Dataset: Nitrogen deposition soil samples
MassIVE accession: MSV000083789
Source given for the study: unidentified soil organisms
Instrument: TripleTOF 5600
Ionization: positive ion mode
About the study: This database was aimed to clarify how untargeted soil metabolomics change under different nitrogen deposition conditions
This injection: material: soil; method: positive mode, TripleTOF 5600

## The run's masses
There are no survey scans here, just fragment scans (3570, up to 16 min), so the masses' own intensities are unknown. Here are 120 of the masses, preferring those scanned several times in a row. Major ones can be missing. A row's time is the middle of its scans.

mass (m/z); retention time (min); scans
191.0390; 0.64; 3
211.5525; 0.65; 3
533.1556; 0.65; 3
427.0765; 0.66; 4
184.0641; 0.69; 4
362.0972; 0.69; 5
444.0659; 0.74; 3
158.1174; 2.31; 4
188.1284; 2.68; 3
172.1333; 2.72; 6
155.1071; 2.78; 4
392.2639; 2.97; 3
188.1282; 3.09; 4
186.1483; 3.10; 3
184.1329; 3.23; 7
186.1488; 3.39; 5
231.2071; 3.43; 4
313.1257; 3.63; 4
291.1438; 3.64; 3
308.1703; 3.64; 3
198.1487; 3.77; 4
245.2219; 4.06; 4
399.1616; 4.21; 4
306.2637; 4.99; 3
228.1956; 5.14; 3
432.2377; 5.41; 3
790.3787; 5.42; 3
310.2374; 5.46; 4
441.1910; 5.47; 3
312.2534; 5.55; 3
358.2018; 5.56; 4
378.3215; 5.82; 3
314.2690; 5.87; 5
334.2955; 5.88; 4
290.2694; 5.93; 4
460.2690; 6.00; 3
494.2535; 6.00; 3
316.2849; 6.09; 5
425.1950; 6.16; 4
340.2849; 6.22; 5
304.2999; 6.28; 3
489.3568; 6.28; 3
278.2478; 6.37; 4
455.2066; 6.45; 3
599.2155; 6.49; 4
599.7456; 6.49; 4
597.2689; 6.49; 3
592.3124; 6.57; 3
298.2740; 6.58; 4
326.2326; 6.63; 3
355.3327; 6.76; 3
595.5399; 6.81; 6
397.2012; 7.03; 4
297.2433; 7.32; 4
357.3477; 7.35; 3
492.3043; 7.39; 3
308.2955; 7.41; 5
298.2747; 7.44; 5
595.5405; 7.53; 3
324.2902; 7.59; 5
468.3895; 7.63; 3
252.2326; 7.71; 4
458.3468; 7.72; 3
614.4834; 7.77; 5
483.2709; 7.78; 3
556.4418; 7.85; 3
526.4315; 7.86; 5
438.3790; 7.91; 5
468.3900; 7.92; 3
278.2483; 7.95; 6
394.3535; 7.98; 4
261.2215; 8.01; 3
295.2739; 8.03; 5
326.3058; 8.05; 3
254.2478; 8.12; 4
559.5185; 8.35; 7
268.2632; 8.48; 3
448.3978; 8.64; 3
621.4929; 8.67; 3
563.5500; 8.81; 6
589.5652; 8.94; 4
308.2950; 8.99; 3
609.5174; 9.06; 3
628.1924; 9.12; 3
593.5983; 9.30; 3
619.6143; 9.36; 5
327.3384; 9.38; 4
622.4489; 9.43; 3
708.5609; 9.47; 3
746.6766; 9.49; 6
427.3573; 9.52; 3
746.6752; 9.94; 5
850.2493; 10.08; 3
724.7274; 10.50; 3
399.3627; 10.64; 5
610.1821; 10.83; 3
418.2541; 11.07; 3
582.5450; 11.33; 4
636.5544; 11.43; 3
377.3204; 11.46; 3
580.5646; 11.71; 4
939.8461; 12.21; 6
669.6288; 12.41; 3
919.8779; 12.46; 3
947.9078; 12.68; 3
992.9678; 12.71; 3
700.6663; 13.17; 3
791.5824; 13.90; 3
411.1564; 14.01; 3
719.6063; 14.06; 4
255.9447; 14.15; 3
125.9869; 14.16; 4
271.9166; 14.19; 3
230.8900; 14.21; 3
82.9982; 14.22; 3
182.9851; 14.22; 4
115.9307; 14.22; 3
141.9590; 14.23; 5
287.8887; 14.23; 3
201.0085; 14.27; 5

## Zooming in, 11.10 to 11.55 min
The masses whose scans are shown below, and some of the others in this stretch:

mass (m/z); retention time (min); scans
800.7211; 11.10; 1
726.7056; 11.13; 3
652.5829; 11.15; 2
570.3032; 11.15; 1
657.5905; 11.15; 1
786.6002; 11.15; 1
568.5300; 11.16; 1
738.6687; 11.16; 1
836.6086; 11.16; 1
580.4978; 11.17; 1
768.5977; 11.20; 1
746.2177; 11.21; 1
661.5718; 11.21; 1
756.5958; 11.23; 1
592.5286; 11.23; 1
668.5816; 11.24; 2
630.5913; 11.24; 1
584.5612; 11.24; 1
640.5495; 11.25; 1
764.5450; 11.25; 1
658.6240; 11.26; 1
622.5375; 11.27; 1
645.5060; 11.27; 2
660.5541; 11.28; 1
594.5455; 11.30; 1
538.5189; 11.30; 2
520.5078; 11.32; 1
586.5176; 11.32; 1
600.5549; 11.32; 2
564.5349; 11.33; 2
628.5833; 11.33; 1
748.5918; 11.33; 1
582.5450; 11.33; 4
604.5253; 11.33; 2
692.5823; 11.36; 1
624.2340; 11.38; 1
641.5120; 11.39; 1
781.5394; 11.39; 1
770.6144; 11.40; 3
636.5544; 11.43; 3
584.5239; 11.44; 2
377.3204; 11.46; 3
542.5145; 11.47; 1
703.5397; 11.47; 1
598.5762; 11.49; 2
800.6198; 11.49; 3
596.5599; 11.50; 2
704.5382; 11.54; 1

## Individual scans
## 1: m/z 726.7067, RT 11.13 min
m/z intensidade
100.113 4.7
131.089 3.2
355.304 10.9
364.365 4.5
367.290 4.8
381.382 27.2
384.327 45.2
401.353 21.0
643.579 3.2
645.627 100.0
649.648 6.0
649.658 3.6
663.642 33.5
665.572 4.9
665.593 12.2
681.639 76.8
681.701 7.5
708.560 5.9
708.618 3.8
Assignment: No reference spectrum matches. Tentative formulas, best first: C49H92NO2+ 0.18.

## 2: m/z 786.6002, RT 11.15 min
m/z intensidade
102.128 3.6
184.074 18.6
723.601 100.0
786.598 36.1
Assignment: Best ion formula, uncertain: C44H85NO8P+.

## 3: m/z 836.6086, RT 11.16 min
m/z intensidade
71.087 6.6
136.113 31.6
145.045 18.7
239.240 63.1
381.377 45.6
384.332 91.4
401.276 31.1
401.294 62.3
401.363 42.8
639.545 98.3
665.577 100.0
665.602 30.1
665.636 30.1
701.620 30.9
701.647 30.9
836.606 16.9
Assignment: Best ion formula, uncertain: C44H86NO13+.
Annotated peaks: 836.606: C44H86NO13+ precursor; 665.577: C41H77O6+; 401.363: C24H49O4+; 71.087: C5H11+

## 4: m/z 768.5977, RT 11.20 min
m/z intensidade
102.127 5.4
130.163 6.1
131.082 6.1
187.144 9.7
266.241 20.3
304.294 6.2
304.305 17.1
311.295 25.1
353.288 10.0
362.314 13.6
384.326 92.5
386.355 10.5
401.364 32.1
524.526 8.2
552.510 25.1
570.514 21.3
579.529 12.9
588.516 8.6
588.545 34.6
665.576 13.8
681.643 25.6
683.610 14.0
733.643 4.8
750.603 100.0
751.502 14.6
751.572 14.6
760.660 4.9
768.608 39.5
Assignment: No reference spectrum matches. No formula scored well. Neutral losses: NH3 to 751.572. Small ions: 102.127 C6H16N+.

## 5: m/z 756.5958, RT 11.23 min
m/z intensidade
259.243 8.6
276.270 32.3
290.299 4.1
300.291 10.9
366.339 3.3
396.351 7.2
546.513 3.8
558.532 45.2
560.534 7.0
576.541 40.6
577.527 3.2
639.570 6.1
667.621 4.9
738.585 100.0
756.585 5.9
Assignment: C43H82NO9+; most likely C43H81NO9 as [M+H]+. No structure assigned. Class: Sphingolipids.
Annotated peaks: 738.585: C43H80NO8+ loss of H2O; 396.351: C24H46NO3+; 300.291: C18H38NO2+; 276.270: C19H34N+; 259.243: C19H31+

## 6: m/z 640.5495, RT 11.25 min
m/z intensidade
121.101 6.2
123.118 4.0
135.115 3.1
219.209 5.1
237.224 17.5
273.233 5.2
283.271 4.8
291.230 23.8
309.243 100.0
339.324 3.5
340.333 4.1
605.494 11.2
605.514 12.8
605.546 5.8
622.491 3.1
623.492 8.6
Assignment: C38H74NO6+; most likely C38H70O6 as [M+NH4]+. No structure assigned. A better scan would help confirm this.
Annotated peaks: 605.514: C38H69O5+ loss of H2O + NH3; 309.243: C19H33O3+; 291.230: C19H31O2+; 219.209: C16H27+; 123.118: C9H15+; 121.101: C9H13+

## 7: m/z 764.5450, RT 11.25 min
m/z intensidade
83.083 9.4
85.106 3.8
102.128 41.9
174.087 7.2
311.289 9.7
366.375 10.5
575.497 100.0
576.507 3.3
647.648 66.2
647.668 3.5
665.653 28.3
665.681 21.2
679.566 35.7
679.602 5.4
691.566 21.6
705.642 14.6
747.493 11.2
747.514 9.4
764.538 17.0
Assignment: Best ion formula, uncertain: C40H79NO10P+.

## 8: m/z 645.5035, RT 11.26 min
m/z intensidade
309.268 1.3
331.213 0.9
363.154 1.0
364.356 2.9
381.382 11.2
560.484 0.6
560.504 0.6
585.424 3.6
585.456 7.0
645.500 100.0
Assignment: Appears at about the same time as scan 6, and together they fit one molecule, C38H70O6, as [M+NH4]+ there and [M+Na]+ here. From this scan alone: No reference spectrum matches. Tentative formulas, best first: C35H69N2O8+ 0.10.

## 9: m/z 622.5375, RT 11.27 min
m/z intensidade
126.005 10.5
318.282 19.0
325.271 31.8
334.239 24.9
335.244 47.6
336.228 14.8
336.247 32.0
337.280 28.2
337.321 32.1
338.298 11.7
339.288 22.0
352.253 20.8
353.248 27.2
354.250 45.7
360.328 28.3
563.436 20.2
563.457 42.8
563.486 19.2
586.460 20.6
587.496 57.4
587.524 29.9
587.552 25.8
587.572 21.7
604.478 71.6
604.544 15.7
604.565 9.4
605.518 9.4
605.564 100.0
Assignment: Best ion formula, uncertain: C38H72NO5+. A better scan would help confirm this.

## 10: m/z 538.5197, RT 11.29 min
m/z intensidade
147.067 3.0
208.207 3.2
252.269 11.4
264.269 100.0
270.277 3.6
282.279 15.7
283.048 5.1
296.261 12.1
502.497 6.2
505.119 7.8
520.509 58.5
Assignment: The fragments point to ceramide: Cer 18:1;O2/16:0, C34H67NO3, [M+H]+.
Annotated peaks: 520.509: C34H66NO2+ loss of H2O; 502.497: C34H64NO+ loss of 2 H2O; 296.261: C18H34NO2+; 282.279: C18H36NO+; 264.269: C18H34N+; 252.269: C17H34N+

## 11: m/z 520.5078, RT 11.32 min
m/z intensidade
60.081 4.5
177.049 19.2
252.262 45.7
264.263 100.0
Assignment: Comes out with scan 10, and together they fit one molecule, C34H67NO3, as [M+H]+ there and [M+H-H2O]+ here. So this ion is probably C34H66NO2+.

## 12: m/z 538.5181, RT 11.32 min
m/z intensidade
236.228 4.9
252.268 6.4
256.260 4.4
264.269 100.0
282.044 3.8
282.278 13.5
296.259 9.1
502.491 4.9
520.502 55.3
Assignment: Lipid: Cer 18:1;O2/16:0 (C34H67NO3, [M+H]+).
Annotated peaks: 296.259: C18H34NO2+; 282.278: C18H36NO+; 264.269: C18H34N+; 252.268: C17H34N+

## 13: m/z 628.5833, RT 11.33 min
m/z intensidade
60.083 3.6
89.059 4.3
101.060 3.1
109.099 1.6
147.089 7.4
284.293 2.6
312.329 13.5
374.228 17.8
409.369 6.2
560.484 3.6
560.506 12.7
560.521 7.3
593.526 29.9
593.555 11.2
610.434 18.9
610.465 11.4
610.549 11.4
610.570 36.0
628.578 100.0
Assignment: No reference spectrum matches. No formula scored well. Neutral losses: H2O to 610.570, C5H8 to 560.521. Small ions: 89.059 C4H9O2+.

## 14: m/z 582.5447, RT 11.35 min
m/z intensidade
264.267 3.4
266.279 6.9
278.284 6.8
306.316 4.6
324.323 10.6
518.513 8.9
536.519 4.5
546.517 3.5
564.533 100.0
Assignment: C36H72NO4+; most likely C36H71NO4 as [M+H]+. No structure assigned.
Annotated peaks: 564.533: C36H70NO3+ loss of H2O; 306.316: C21H40N+; 278.284: C19H36N+

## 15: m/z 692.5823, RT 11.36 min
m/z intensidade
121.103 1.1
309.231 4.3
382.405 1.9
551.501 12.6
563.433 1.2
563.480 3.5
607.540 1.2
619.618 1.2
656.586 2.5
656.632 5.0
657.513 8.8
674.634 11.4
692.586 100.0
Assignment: Best ion formula, uncertain: C40H79NNaO6+. Another ion of the same compound would help confirm this.

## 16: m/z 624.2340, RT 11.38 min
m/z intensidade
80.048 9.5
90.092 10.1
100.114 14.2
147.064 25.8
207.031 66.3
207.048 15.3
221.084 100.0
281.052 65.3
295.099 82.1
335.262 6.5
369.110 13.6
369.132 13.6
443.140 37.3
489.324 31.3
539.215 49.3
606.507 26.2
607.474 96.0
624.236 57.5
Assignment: Likely siloxane background ion. A better scan would help confirm this.

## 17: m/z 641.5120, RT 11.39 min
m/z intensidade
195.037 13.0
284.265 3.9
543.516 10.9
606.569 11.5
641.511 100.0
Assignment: Composition C39H70NaO5+; not identified further. Another ion of the same compound would help confirm this.

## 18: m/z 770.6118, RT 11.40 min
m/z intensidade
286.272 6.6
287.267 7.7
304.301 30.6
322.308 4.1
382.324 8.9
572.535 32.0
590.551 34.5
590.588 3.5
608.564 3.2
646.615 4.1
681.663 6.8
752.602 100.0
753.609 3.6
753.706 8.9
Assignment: C44H84NO9+; most likely C44H83NO9 as [M+H]+. No structure assigned. Class: Sphingolipids. A better scan would help confirm this.
Annotated peaks: 752.602: C44H82NO8+ loss of H2O; 646.615: C42H80NO3+; 590.551: C38H72NO3+; 304.301: C21H38N+; 286.272: C17H36NO2+

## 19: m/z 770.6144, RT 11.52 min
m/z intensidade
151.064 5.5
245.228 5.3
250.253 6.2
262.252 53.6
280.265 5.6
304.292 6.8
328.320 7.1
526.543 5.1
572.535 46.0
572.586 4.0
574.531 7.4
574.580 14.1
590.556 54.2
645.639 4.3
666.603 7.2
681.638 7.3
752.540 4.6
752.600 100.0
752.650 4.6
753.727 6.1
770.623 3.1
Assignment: C44H84NO9+; most likely C44H83NO9 as [M+H]+. No structure assigned. Class: Sphingolipids.
Annotated peaks: 770.623: C44H84NO9+ precursor; 752.600: C44H82NO8+ loss of H2O; 666.603: C41H80NO5+; 590.556: C38H72NO3+; 328.320: C20H42NO2+; 280.265: C18H34NO+; 262.252: C18H32N+; 250.253: C17H32N+; 245.228: C18H29+

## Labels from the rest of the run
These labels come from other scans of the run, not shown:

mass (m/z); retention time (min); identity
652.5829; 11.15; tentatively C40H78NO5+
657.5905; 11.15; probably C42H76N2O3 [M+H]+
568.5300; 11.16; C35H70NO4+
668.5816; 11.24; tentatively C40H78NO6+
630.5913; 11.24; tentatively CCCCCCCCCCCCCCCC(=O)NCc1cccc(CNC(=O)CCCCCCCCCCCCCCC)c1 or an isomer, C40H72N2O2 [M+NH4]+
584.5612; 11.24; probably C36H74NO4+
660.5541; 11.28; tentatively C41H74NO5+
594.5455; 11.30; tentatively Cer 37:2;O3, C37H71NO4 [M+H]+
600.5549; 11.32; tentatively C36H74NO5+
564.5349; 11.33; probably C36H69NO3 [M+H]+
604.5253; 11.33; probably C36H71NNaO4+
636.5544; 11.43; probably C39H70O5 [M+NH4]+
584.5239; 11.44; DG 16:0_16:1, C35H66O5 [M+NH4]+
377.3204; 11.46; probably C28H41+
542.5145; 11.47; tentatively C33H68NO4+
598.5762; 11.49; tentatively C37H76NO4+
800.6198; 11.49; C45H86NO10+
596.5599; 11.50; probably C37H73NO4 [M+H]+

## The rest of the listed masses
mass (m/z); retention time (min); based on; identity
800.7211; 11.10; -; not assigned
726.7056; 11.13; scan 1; not assigned
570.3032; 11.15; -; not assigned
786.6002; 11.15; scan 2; tentatively C44H85NO8P+
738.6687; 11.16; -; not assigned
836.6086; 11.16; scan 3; tentatively C44H86NO13+
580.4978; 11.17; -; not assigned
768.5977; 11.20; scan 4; not assigned
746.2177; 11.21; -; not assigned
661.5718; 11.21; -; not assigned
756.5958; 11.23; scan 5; probably C43H81NO9 [M+H]+
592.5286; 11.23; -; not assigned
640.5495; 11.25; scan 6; probably C38H70O6 [M+NH4]+
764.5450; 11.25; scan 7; tentatively C40H79NO10P+
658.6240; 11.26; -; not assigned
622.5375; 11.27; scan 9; tentatively C38H72NO5+
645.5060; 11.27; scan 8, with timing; probably [M+Na]+ of the molecule that gives 640.5495 (C38H70O6)
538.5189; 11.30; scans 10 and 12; Cer 18:1;O2/16:0, C34H67NO3 [M+H]+
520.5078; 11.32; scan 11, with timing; probably [M+H-H2O]+ of the molecule that gives 538.5189 (Cer 18:1;O2/16:0)
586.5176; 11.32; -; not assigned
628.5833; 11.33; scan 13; not assigned
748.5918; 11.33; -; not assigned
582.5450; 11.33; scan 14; probably C36H71NO4 [M+H]+
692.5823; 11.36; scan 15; tentatively C40H79NNaO6+
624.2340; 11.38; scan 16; probably a siloxane background ion
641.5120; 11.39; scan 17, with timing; probably [M+Na]+ of the molecule that gives 636.5544 (C39H70O5)
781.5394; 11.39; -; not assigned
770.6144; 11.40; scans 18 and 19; probably C44H83NO9 [M+H]+
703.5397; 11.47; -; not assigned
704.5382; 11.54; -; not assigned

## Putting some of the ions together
- At 11.25 min, 2 masses probably come from one molecule, C38H70O6: 640.5495 [M+NH4]+ and 645.5060 [M+Na]+.
- At 11.30 min, 2 masses probably come from one molecule, Cer 18:1;O2/16:0 (C34H67NO3): 538.5189 [M+H]+ and 520.5078 [M+H-H2O]+.
- At 11.43 min, 2 masses probably come from one molecule, C39H70O5: 636.5544 [M+NH4]+ and 641.5120 [M+Na]+.